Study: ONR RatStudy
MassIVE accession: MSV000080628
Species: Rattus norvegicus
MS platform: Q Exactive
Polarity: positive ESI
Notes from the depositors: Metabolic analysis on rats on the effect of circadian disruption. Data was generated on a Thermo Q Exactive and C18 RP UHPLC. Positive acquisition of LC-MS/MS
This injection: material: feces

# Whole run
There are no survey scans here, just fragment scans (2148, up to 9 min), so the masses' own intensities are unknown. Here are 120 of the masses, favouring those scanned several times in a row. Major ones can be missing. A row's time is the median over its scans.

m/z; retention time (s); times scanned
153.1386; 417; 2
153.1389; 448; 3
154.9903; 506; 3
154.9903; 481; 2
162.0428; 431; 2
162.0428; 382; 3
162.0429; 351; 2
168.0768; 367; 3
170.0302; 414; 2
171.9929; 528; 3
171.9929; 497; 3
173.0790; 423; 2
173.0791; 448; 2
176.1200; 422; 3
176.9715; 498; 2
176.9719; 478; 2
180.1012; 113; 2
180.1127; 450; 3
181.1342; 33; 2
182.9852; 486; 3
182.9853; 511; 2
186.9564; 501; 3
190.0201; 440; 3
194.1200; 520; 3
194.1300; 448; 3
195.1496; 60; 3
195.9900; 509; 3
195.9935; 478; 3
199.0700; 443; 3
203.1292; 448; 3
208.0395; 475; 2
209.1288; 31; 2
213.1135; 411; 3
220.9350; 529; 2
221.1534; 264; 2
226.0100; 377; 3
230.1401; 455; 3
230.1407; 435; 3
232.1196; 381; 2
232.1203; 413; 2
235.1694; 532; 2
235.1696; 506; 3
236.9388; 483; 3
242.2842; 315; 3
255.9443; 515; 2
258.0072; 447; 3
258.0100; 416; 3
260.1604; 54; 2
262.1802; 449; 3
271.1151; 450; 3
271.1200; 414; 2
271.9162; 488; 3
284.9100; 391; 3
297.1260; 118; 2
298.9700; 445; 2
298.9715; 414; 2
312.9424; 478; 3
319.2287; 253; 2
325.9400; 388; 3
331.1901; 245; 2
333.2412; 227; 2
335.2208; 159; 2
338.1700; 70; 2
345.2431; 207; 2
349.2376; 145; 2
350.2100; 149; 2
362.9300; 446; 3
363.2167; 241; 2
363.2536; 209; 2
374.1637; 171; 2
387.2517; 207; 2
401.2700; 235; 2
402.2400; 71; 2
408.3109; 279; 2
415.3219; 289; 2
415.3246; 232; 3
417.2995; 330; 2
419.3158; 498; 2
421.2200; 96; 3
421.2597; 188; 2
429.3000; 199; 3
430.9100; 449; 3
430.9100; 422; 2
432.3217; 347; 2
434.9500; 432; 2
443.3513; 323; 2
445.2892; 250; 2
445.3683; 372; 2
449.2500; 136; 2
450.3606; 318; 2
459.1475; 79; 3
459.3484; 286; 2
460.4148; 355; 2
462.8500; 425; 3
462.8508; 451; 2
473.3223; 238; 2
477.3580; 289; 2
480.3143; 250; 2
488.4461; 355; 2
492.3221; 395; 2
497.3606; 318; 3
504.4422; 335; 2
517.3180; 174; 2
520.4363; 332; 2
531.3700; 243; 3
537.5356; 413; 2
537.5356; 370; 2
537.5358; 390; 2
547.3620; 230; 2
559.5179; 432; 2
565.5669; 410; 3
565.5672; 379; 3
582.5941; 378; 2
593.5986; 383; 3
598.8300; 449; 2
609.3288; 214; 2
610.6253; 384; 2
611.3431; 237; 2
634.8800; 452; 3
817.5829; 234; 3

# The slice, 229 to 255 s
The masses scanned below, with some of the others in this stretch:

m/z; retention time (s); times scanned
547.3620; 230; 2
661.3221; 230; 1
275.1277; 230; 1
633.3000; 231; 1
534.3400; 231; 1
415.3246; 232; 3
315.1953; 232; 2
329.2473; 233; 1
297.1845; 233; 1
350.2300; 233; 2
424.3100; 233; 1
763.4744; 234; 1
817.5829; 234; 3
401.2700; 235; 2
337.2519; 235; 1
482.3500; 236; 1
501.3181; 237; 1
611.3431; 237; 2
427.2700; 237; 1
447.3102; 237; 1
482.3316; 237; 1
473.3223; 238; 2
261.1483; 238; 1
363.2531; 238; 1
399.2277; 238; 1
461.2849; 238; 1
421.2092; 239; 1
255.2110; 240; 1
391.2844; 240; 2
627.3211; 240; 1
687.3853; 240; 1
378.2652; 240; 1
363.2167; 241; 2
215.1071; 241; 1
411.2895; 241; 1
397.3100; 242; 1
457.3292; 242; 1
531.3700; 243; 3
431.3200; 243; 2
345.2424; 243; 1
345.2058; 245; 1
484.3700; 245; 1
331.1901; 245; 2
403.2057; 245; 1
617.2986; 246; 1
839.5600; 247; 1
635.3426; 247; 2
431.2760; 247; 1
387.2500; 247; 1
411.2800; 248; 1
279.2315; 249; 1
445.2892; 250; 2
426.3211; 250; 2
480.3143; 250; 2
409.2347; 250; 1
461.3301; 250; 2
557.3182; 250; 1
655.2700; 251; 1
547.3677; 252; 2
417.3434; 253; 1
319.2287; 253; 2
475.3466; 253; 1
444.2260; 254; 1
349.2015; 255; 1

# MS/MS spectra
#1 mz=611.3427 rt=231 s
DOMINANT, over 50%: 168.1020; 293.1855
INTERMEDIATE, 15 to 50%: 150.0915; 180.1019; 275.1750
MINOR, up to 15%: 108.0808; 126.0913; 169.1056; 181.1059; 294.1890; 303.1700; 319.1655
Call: Best ion formula, uncertain: C33H47N4O7+. Class: Tetrapyrroles and derivatives.
Annotated peaks: 108.0808: C7H10N+ | 126.0913: C7H12NO+ | 150.0915: C9H12NO+ | 168.1020: C9H14NO2+ | 180.1019: C10H14NO2+ | 275.1750: C16H23N2O2+ | 293.1855: C16H25N2O3+ | 303.1700: C17H23N2O3+ | 319.1655: C17H23N2O4+

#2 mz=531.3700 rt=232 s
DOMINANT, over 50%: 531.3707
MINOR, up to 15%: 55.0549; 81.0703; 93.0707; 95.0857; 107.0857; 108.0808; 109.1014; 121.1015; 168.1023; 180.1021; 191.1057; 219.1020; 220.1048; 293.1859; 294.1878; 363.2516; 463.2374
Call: Small ions: 121.1015 C9H13+, 109.1014 C8H13+, 108.0808 C7H10N+, 107.0857 C8H11+, 95.0857 C7H11+, 93.0707 C7H9+, 81.0703 C6H9+, 55.0549 C4H7+.

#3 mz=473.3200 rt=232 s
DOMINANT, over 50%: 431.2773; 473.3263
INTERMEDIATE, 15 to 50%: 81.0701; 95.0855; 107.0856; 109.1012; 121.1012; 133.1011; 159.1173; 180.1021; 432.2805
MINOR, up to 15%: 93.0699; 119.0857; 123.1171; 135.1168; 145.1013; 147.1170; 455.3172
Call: C27H46NaO5+; most likely C27H46O5 as [M+Na]+. No structure assigned.
Possible structures for C27H46O5 [M+Na]+ (probability): CC(C)OC(=O)CCC(C)C1CCC2C3C(O)C(O)C4CC(O)CCC4(C)C3CCC12C, p=0.14 | CCCOC(=O)CCC(C)C1CCC2C3C(O)CC4CC(O)CCC4(C)C3CC(O)C12C, p=0.03 | not listed, p=0.83
Annotated peaks: 81.0701: C6H9+ | 93.0699: C7H9+ | 95.0855: C7H11+ | 107.0856: C8H11+ | 109.1012: C8H13+ | 119.0857: C9H11+ | 121.1012: C9H13+ | 123.1171: C9H15+ | 133.1011: C10H13+ | 135.1168: C10H15+ | 145.1013: C11H13+ | 147.1170: C11H15+ | 159.1173: C12H15+ | 431.2773: C24H40NaO5+ loss of C3H6 | 473.3263: C27H46NaO5+ precursor

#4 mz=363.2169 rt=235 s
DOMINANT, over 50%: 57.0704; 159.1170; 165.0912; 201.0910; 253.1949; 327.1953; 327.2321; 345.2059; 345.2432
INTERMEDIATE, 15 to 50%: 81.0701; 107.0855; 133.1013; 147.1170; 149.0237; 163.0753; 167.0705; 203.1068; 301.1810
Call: C21H31O5+; most likely C21H30O5 as [M+H]+. No structure assigned.
Annotated peaks: 57.0704: C4H9+ | 81.0701: C6H9+ | 107.0855: C8H11+ | 133.1013: C10H13+ | 147.1170: C11H15+ | 149.0237: C8H5O3+ | 159.1170: C12H15+ | 163.0753: C10H11O2+ | 165.0912: C10H13O2+ | 167.0705: C9H11O3+ | 201.0910: C13H13O2+ | 203.1068: C13H15O2+ | 253.1949: C19H25+ | 301.1810: C19H25O3+ loss of C2H6O2 | 327.1953: C21H27O3+ loss of 2 H2O | 345.2059: C21H29O4+ loss of H2O

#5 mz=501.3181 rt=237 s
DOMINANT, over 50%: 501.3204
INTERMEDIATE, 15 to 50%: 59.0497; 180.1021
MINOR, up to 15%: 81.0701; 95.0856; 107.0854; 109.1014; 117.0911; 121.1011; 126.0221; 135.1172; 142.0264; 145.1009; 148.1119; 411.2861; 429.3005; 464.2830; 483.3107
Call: Best ion formula, uncertain: C30H45O6+. This scan alone may not settle the call.
Annotated peaks: 59.0497: C3H7O+ | 81.0701: C6H9+ | 95.0856: C7H11+ | 107.0854: C8H11+ | 109.1014: C8H13+ | 117.0911: C6H13O2+ | 121.1011: C9H13+ | 135.1172: C10H15+ | 142.0264: C6H6O4+• | 145.1009: C11H13+ | 429.3005: C27H41O4+ loss of C3H4O2 | 483.3107: C30H43O5+ loss of H2O | 501.3204: C30H45O6+ precursor

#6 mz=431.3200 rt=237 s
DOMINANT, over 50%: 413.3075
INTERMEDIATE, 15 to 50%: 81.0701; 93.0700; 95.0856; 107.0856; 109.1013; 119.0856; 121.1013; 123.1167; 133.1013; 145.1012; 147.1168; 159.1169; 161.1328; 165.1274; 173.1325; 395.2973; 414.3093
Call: Neutral losses: 2 H2O to 395.2973. Small ions: 173.1325 C13H17+, 161.1328 C12H17+, 159.1169 C12H15+, 147.1168 C11H15+, 145.1012 C11H13+, 133.1013 C10H13+, 123.1167 C9H15+, 121.1013 C9H13+, 119.0856 C9H11+, 109.1013 C8H13+, 107.0856 C8H11+, 95.0856 C7H11+, 93.0700 C7H9+, 81.0701 C6H9+. Formula candidates: C24H47O4S+ 0.28.

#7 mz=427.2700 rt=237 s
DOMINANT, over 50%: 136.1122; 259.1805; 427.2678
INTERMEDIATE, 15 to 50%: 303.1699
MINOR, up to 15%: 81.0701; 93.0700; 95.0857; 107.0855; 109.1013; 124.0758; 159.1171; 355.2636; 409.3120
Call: Small ions: 159.1171 C12H15+, 136.1122 C9H14N+, 95.0857 C7H11+, 81.0701 C6H9+. Formula candidates: C24H35N4O3+ 0.09.

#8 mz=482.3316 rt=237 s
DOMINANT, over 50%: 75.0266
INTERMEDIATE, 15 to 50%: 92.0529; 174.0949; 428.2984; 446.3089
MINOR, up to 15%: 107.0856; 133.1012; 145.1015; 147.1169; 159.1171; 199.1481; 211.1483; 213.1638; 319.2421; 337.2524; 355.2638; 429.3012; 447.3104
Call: [M+H]+ of C27H47NO4S; best candidate, uncertain: CSCCNC(=O)CCC(C)C1CCC2C3C(O)C(O)C4CC(O)CCC4(C)C3CCC12C. Class: Steroids and steroid derivatives.
Possible structures for C27H47NO4S [M+H]+ (probability): CSCCNC(=O)CCC(C)C1CCC2C3C(O)C(O)C4CC(O)CCC4(C)C3CCC12C, p=0.55 | CSCCNC(=O)CCC(C)C1CCC2C3C(O)CC4CC(O)CCC4(C)C3CC(O)C12C, p=0.17 | not listed, p=0.28
Annotated peaks: 75.0266: C3H7S+ | 92.0529: C3H10NS+ | 107.0856: C8H11+ | 133.1012: C10H13+ | 145.1015: C11H13+ | 147.1169: C11H15+ | 159.1171: C12H15+ | 174.0949: C8H16NOS+ | 199.1481: C15H19+ | 211.1483: C16H19+ | 213.1638: C16H21+ | 319.2421: C24H31+ | 337.2524: C24H33O+ | 355.2638: C24H35O2+ | 428.2984: C27H42NOS+ loss of 3 H2O | 446.3089: C27H44NO2S+ loss of 2 H2O

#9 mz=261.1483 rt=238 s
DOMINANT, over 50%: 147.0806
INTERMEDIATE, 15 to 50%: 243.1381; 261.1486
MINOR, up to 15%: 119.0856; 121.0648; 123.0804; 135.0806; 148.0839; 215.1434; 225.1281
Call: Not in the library, but it fragments like 5-Methylmellein (Cc1ccc(O)c2c1CC(C)OC2=O) offset by +68.0626 = +C5H8. (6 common, 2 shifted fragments) Formula C16H20O3, [M+H]+. The link is tentative.
Annotated peaks: 119.0856: C9H11+ | 123.0804: C8H11O+ | 147.0806: C10H11O+ | 215.1434: C15H19O+ loss of CH2O2 | 243.1381: C16H19O2+ loss of H2O | 261.1486: C16H21O3+ precursor

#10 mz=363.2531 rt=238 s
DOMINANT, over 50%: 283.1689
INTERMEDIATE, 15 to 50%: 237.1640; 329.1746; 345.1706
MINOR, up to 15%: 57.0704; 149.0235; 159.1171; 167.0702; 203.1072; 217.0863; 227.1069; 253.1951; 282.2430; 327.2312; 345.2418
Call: C22H35O4+; most likely C22H34O4 as [M+H]+. No structure assigned.
Annotated peaks: 57.0704: C4H9+ | 149.0235: C8H5O3+ | 159.1171: C12H15+ | 167.0702: C9H11O3+ | 203.1072: C13H15O2+ | 253.1951: C19H25+ | 283.1689: C19H23O2+ | 327.2312: C22H31O2+ loss of 2 H2O | 345.2418: C22H33O3+ loss of H2O

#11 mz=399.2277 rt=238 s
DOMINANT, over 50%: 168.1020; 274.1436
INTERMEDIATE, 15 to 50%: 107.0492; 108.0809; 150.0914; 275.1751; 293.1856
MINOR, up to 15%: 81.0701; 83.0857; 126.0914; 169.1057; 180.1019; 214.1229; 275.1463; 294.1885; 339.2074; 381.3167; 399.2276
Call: C23H31N2O4+; most likely C23H30N2O4 as [M+H]+. No structure assigned.
Annotated peaks: 81.0701: C6H9+ | 83.0857: C6H11+ | 107.0492: C7H7O+ | 108.0809: C7H10N+ | 126.0914: C7H12NO+ | 150.0914: C9H12NO+ | 168.1020: C9H14NO2+ | 180.1019: C10H14NO2+ | 214.1229: C14H16NO+ | 274.1436: C16H20NO3+ | 275.1751: C16H23N2O2+ | 293.1856: C16H25N2O3+ | 339.2074: C21H27N2O2+ loss of C2H4O2 | 399.2276: C23H31N2O4+ precursor

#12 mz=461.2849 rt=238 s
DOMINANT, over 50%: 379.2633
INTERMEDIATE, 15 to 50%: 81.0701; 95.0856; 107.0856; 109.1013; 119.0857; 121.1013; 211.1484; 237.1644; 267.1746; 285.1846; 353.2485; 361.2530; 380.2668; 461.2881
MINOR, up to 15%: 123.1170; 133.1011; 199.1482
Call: Small ions: 133.1011 C10H13+, 123.1170 C9H15+, 121.1013 C9H13+, 119.0857 C9H11+, 109.1013 C8H13+, 107.0856 C8H11+, 95.0856 C7H11+, 81.0701 C6H9+.

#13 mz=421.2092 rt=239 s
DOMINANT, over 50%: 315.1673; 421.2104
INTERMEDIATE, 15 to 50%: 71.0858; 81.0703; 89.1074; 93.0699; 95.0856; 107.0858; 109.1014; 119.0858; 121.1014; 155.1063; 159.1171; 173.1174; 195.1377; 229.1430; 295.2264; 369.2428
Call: Appears at about the same time as scan 11, and together they fit one molecule, C23H30N2O4, as [M+H]+ there and [M+Na]+ here. So this ion is probably C23H30N2NaO4+.
Annotated peaks: 71.0858: C5H11+ | 81.0703: C6H9+ | 89.1074: C4H13N2+ | 93.0699: C7H9+ | 95.0856: C7H11+ | 107.0858: C8H11+ | 109.1014: C8H13+ | 119.0858: C9H11+ | 121.1014: C9H13+ | 155.1063: C9H15O2+ | 159.1171: C12H15+ | 173.1174: C9H17O3+ | 195.1377: C12H19O2+ | 229.1430: C12H21O4+ | 315.1673: C16H24N2NaO3+ | 421.2104: C23H30N2NaO4+ precursor

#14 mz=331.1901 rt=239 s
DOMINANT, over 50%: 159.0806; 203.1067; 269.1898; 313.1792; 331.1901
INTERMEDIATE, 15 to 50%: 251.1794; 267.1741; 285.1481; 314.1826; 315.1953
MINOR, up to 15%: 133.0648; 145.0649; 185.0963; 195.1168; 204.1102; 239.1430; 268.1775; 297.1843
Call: [M+H]+ of C20H26O4; probably 15-Hydroxy-7-oxodehydroabietic acid, CC(C)(O)c1ccc2c(c1)C(=O)CC1C(C)(C(=O)O)CCCC21C or a near isomer. Class: Prenol lipids.
Possible structures for C20H26O4 [M+H]+ (probability): 15-Hydroxy-7-oxodehydroabietic acid, CC(C)(O)c1ccc2c(c1)C(=O)CC1C(C)(C(=O)O)CCCC21C, p=0.46 | CC(CO)c1ccc2c(c1)C(=O)CC1C(C)(C(=O)O)CCCC21C (in silico), p=0.03 | not listed, p=0.51
Annotated peaks: 133.0648: C9H9O+ | 145.0649: C10H9O+ | 159.0806: C11H11O+ | 185.0963: C13H13O+ | 195.1168: C15H15+ | 203.1067: C13H15O2+ | 239.1430: C17H19O+ loss of C3H8O3 | 251.1794: C19H23+ loss of CH4O4 | 267.1741: C19H23O+ loss of CH2O2 + H2O | 269.1898: C19H25O+ loss of CH2O3 | 285.1481: C18H21O3+ loss of C2H6O | 313.1792: C20H25O3+ loss of H2O | 331.1901: C20H27O4+ precursor

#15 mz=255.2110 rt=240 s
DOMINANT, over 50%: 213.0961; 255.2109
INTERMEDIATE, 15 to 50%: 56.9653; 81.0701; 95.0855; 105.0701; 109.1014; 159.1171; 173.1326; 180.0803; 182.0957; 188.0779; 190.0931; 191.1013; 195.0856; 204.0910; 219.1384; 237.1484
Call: Best ion formula, uncertain: C19H27+. This scan alone may not settle the call. Much of the strong signal is not assigned to this ion.

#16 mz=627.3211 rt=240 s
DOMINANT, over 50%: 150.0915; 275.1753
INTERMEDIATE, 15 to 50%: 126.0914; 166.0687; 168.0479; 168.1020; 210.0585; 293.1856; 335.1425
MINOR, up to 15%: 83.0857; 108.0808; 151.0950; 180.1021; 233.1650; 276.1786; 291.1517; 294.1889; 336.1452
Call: Best ion formula, uncertain: C33H47N4O6S+.
Annotated peaks: 83.0857: C6H11+ | 108.0808: C7H10N+ | 126.0914: C7H12NO+ | 150.0915: C9H12NO+ | 166.0687: C9H12NS+ | 168.0479: C8H10NOS+ | 168.1020: C9H14NO2+ | 180.1021: C10H14NO2+ | 210.0585: C10H12NO2S+ | 233.1650: C14H21N2O+ | 275.1753: C16H23N2O2+ | 291.1517: C16H23N2OS+ | 293.1856: C16H25N2O3+

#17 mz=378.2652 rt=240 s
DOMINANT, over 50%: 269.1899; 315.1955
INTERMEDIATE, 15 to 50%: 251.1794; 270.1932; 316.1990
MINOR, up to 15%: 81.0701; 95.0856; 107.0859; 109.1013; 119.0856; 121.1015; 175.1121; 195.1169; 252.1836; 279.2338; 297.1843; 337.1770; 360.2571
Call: C22H36NO4+; most likely C22H32O4 as [M+NH4]+. No structure assigned. Class: Prenol lipids.
Annotated peaks: 81.0701: C6H9+ | 95.0856: C7H11+ | 107.0859: C8H11+ | 109.1013: C8H13+ | 119.0856: C9H11+ | 121.1015: C9H13+ | 175.1121: C12H15O+ | 195.1169: C15H15+ | 251.1794: C19H23+ | 269.1899: C19H25O+ | 279.2338: C18H31O2+ loss of C4H5NO2 | 297.1843: C20H25O2+ | 315.1955: C20H27O3+

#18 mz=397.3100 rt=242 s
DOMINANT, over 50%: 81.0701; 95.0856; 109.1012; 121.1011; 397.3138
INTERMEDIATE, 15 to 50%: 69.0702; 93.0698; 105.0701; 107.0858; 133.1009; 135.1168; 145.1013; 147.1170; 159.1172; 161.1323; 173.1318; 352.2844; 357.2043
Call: Small ions: 161.1323 C12H17+, 159.1172 C12H15+, 147.1170 C11H15+, 145.1013 C11H13+, 135.1168 C10H15+, 133.1009 C10H13+, 121.1011 C9H13+, 109.1012 C8H13+, 107.0858 C8H11+, 105.0701 C8H9+, 95.0856 C7H11+, 93.0698 C7H9+, 81.0701 C6H9+, 69.0702 C5H9+.

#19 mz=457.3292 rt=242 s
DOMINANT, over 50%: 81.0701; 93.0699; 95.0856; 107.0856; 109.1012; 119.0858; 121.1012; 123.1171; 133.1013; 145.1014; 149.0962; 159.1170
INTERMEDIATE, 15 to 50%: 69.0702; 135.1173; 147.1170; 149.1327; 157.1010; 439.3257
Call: Best ion formula, uncertain: C29H45O4+. This scan alone may not settle the call.
Possible structures (probability): CC(C)=CCCC1=C2C(CC3(C)C2CC(O)C2C4(C)CCC(O)C(C)C4CCC23C)OC1=O as [M+H]+, p=0.09 | 16-Desacetylfusidic acid, CC(C)=CCCC(C(=O)O)=C1C(O)CC2(C)C1CC(O)C1C3(C)CCC(O)C(C)C3CCC12C as [M+H-H2O]+, p=0.03 | not listed, p=0.88
Annotated peaks: 69.0702: C5H9+ | 81.0701: C6H9+ | 93.0699: C7H9+ | 95.0856: C7H11+ | 107.0856: C8H11+ | 109.1012: C8H13+ | 119.0858: C9H11+ | 121.1012: C9H13+ | 123.1171: C9H15+ | 133.1013: C10H13+ | 135.1173: C10H15+ | 145.1014: C11H13+ | 147.1170: C11H15+ | 149.0962: C10H13O+ | 149.1327: C11H17+ | 157.1010: C12H13+ | 159.1170: C12H15+

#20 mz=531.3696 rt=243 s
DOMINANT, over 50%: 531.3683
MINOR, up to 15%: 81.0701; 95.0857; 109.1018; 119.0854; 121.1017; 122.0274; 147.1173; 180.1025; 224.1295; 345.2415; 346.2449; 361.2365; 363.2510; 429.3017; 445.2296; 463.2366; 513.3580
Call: Best ion formula, uncertain: C32H51O6+. This scan alone may not settle the call.
Annotated peaks: 81.0701: C6H9+ | 95.0857: C7H11+ | 109.1018: C8H13+ | 119.0854: C9H11+ | 121.1017: C9H13+ | 147.1173: C11H15+ | 345.2415: C22H33O3+ | 361.2365: C22H33O4+ | 363.2510: C22H35O4+ | 429.3017: C27H41O4+ | 513.3580: C32H49O5+ loss of H2O | 531.3683: C32H51O6+ precursor

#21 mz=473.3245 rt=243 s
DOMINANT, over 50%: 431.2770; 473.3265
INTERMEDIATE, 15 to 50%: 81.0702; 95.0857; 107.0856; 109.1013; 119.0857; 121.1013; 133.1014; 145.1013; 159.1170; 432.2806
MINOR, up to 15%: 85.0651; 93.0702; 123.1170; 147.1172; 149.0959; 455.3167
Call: Best ion formula, uncertain: C29H45O5+.
Annotated peaks: 81.0702: C6H9+ | 85.0651: C5H9O+ | 93.0702: C7H9+ | 95.0857: C7H11+ | 107.0856: C8H11+ | 109.1013: C8H13+ | 119.0857: C9H11+ | 121.1013: C9H13+ | 123.1170: C9H15+ | 133.1014: C10H13+ | 145.1013: C11H13+ | 147.1172: C11H15+ | 149.0959: C10H13O+ | 159.1170: C12H15+ | 431.2770: C26H39O5+ loss of C3H6 | 455.3167: C29H43O4+ loss of H2O | 473.3265: C29H45O5+ precursor

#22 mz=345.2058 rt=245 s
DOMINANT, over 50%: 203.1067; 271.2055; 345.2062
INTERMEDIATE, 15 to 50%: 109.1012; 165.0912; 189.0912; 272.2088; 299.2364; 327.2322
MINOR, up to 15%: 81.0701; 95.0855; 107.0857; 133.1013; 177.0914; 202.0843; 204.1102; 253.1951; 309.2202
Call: Appears at about the same time as scan 4, and together they fit one molecule, C21H30O5, as [M+H]+ there and [M+H-H2O]+ here. That would make the ion C21H29O4+.
Possible structures for C21H28O4 [M+H]+ (probability): CC(=CCCC1(C)C=Cc2c(C)c(O)c(C)c(C)c2O1)CCC(=O)O (in silico), p=0.15 | not listed, p=0.85
Annotated peaks: 81.0701: C6H9+ | 95.0855: C7H11+ | 107.0857: C8H11+ | 109.1012: C8H13+ | 133.1013: C10H13+ | 165.0912: C10H13O2+ | 177.0914: C11H13O2+ | 189.0912: C12H13O2+ | 203.1067: C13H15O2+ | 253.1951: C19H25+ loss of C2H4O4 | 271.2055: C19H27O+ loss of C2H2O3 | 345.2062: C21H29O4+ precursor

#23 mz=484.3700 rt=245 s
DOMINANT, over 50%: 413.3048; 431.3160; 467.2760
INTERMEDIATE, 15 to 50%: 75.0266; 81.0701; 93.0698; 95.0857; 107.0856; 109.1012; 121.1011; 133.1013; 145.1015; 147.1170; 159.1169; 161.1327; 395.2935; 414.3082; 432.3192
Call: Small ions: 161.1327 C12H17+, 159.1169 C12H15+, 147.1170 C11H15+, 145.1015 C11H13+, 133.1013 C10H13+, 121.1011 C9H13+, 109.1012 C8H13+, 107.0856 C8H11+, 95.0857 C7H11+, 93.0698 C7H9+, 81.0701 C6H9+.

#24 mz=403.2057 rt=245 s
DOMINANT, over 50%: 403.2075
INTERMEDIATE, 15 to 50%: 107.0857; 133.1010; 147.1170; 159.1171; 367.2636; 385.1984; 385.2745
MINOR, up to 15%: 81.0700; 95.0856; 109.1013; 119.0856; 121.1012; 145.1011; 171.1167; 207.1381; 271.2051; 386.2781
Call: Small ions: 171.1167 C13H15+, 159.1171 C12H15+, 147.1170 C11H15+, 145.1011 C11H13+, 133.1010 C10H13+, 121.1012 C9H13+, 119.0856 C9H11+, 109.1013 C8H13+, 107.0857 C8H11+, 95.0856 C7H11+, 81.0700 C6H9+.

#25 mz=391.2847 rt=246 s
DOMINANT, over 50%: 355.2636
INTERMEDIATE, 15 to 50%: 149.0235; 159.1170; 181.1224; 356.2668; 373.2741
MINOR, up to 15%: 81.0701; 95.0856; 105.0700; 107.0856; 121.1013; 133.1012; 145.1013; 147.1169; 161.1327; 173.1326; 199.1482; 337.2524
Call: [M+H-H2O]+ of C24H40O5; probably cholic acid, CC(CCC(=O)O)C1CCC2C3C(O)CC4CC(O)CCC4(C)C3CC(O)C12C or a near isomer. Class: Steroids and steroid derivatives.
Possible structures (probability): cholic acid, CC(CCC(=O)O)C1CCC2C3C(O)CC4CC(O)CCC4(C)C3CC(O)C12C as [M+H-H2O]+, p=0.35 | CC(CCC(=O)O)C1CCC2C3CCC4CC(O)CCC4(C)C34OC4CC12C as [M+H]+, p=0.04 | 3beta-Hydroxy-11-oxo-5beta-cholan-24-oic Acid, CC(CCC(=O)O)C1CCC2C3CCC4CC(O)CCC4(C)C3C(=O)CC12C as [M+H]+, p=0.04 | CC(CCC(=O)O)C1CCC2C3C(O)CC4CC(O)CCC4(C)C3C(O)CC12C as [M+H-H2O]+, p=0.04 | 3alpha,12alpha,15alpha-Trihydroxy-5beta-cholan-24-oic Acid, CC(CCC(=O)O)C1CC(O)C2C3CCC4CC(O)CCC4(C)C3CC(O)C12C as [M+H-H2O]+, p=0.04 | not listed, p=0.49
Annotated peaks: 81.0701: C6H9+ | 95.0856: C7H11+ | 105.0700: C8H9+ | 107.0856: C8H11+ | 121.1013: C9H13+ | 133.1012: C10H13+ | 145.1013: C11H13+ | 147.1169: C11H15+ | 149.0235: C8H5O3+ | 159.1170: C12H15+ | 161.1327: C12H17+ | 173.1326: C13H17+ | 181.1224: C11H17O2+ | 199.1482: C15H19+ | 337.2524: C24H33O+ loss of 3 H2O | 355.2636: C24H35O2+ loss of 2 H2O | 373.2741: C24H37O3+ loss of H2O

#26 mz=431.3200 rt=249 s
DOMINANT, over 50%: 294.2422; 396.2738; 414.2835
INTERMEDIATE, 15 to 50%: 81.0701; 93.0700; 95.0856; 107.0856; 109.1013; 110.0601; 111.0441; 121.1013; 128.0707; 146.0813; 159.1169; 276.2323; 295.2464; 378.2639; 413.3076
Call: Small ions: 159.1169 C12H15+, 146.0813 C6H12NO3+, 121.1013 C9H13+, 109.1013 C8H13+, 107.0856 C8H11+, 95.0856 C7H11+, 93.0700 C7H9+, 81.0701 C6H9+.

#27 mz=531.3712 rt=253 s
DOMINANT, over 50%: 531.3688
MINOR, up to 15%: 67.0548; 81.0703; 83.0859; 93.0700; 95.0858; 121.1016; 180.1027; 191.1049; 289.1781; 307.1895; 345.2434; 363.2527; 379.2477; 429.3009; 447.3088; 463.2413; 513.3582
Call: Best ion formula, uncertain: C32H51O6+. This scan alone may not settle the call.
Annotated peaks: 67.0548: C5H7+ | 81.0703: C6H9+ | 83.0859: C6H11+ | 93.0700: C7H9+ | 95.0858: C7H11+ | 121.1016: C9H13+ | 307.1895: C18H27O4+ | 345.2434: C22H33O3+ | 363.2527: C22H35O4+ | 379.2477: C22H35O5+ | 429.3009: C27H41O4+ | 447.3088: C27H43O5+ loss of C5H8O | 513.3582: C32H49O5+ loss of H2O | 531.3688: C32H51O6+ precursor

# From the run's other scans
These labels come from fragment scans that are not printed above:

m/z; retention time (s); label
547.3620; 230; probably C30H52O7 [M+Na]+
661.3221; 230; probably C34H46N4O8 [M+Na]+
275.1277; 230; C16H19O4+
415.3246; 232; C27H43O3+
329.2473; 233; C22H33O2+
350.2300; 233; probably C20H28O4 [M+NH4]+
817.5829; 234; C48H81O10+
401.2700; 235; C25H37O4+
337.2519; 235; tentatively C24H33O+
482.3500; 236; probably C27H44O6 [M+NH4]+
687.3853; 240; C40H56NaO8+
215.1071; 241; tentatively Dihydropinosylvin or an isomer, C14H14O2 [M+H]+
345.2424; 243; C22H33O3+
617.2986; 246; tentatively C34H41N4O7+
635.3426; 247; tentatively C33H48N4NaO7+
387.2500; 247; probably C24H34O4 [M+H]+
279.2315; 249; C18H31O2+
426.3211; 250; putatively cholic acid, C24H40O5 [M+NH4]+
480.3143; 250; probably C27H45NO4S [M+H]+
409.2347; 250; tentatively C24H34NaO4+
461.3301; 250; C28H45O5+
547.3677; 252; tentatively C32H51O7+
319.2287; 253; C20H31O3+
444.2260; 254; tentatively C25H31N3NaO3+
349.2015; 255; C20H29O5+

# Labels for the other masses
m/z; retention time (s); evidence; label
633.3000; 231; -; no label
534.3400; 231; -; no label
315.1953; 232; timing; probably [M+H-H2O]+ of the molecule that gives 350.2300 (C20H28O4)
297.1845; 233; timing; probably [M+H-2H2O]+ of the molecule that gives 350.2300 (C20H28O4)
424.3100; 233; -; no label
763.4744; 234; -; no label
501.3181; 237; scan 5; tentatively C30H45O6+
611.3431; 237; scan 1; tentatively C33H47N4O7+
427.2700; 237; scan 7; no label
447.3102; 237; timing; probably [M+H-H2O]+ of the molecule that gives 482.3500 (C27H44O6)
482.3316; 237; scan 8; tentatively CSCCNC(=O)CCC(C)C1CCC2C3C(O)C(O)C4CC(O)CCC4(C)C3CCC12C, C27H47NO4S [M+H]+
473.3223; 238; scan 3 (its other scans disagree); probably C27H46O5 [M+Na]+
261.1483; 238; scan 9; probably C16H20O3 [M+H]+
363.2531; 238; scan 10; probably C22H34O4 [M+H]+
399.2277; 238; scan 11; probably C23H30N2O4 [M+H]+
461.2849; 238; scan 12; no label
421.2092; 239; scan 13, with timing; probably [M+Na]+ of the molecule that gives 399.2277 (C23H30N2O4)
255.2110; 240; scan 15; tentatively C19H27+ (the spectrum may be mixed)
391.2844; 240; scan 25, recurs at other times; likely cholic acid or an isomer, C24H40O5 [M+H-H2O]+ (perhaps background, or a peak's tail)
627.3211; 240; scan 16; tentatively C33H47N4O6S+
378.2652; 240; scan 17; probably C22H32O4 [M+NH4]+
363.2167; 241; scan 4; probably C21H30O5 [M+H]+
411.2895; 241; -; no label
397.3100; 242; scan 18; no label
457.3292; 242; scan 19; tentatively C29H45O4+
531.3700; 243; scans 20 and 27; tentatively C32H51O6+
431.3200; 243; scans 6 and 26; no label
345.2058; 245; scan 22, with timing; probably [M+H-H2O]+ of the molecule that gives 363.2167 (C21H30O5)
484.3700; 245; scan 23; no label
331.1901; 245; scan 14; likely 15-Hydroxy-7-oxodehydroabietic acid or an isomer, C20H26O4 [M+H]+
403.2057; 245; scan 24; no label
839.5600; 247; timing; probably [2M+Na]+ of the molecule that gives 426.3211 (putatively cholic acid)
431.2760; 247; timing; probably [M+Na]+ of the molecule that gives 426.3211 (putatively cholic acid)
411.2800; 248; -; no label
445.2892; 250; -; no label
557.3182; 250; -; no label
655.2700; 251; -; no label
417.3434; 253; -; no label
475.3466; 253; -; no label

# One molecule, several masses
- At 233 s, 3 masses probably come from one molecule, C20H28O4: 350.2300 [M+NH4]+, 315.1953 [M+H-H2O]+ and 297.1845 [M+H-2H2O]+.
- At 236 s, 2 masses probably come from one molecule, C27H44O6: 482.3500 [M+NH4]+ and 447.3102 [M+H-H2O]+.
- At 238 s, 2 masses probably come from one molecule, C23H30N2O4: 399.2277 [M+H]+ and 421.2092 [M+Na]+.
- At 241 s, 2 masses probably come from one molecule, C21H30O5: 363.2167 [M+H]+ and 345.2058 [M+H-H2O]+.
- At 250 s, 3 masses probably come from one molecule, putatively cholic acid (C24H40O5): 426.3211 [M+NH4]+, 431.2760 [M+Na]+ and 839.5600 [2M+Na]+.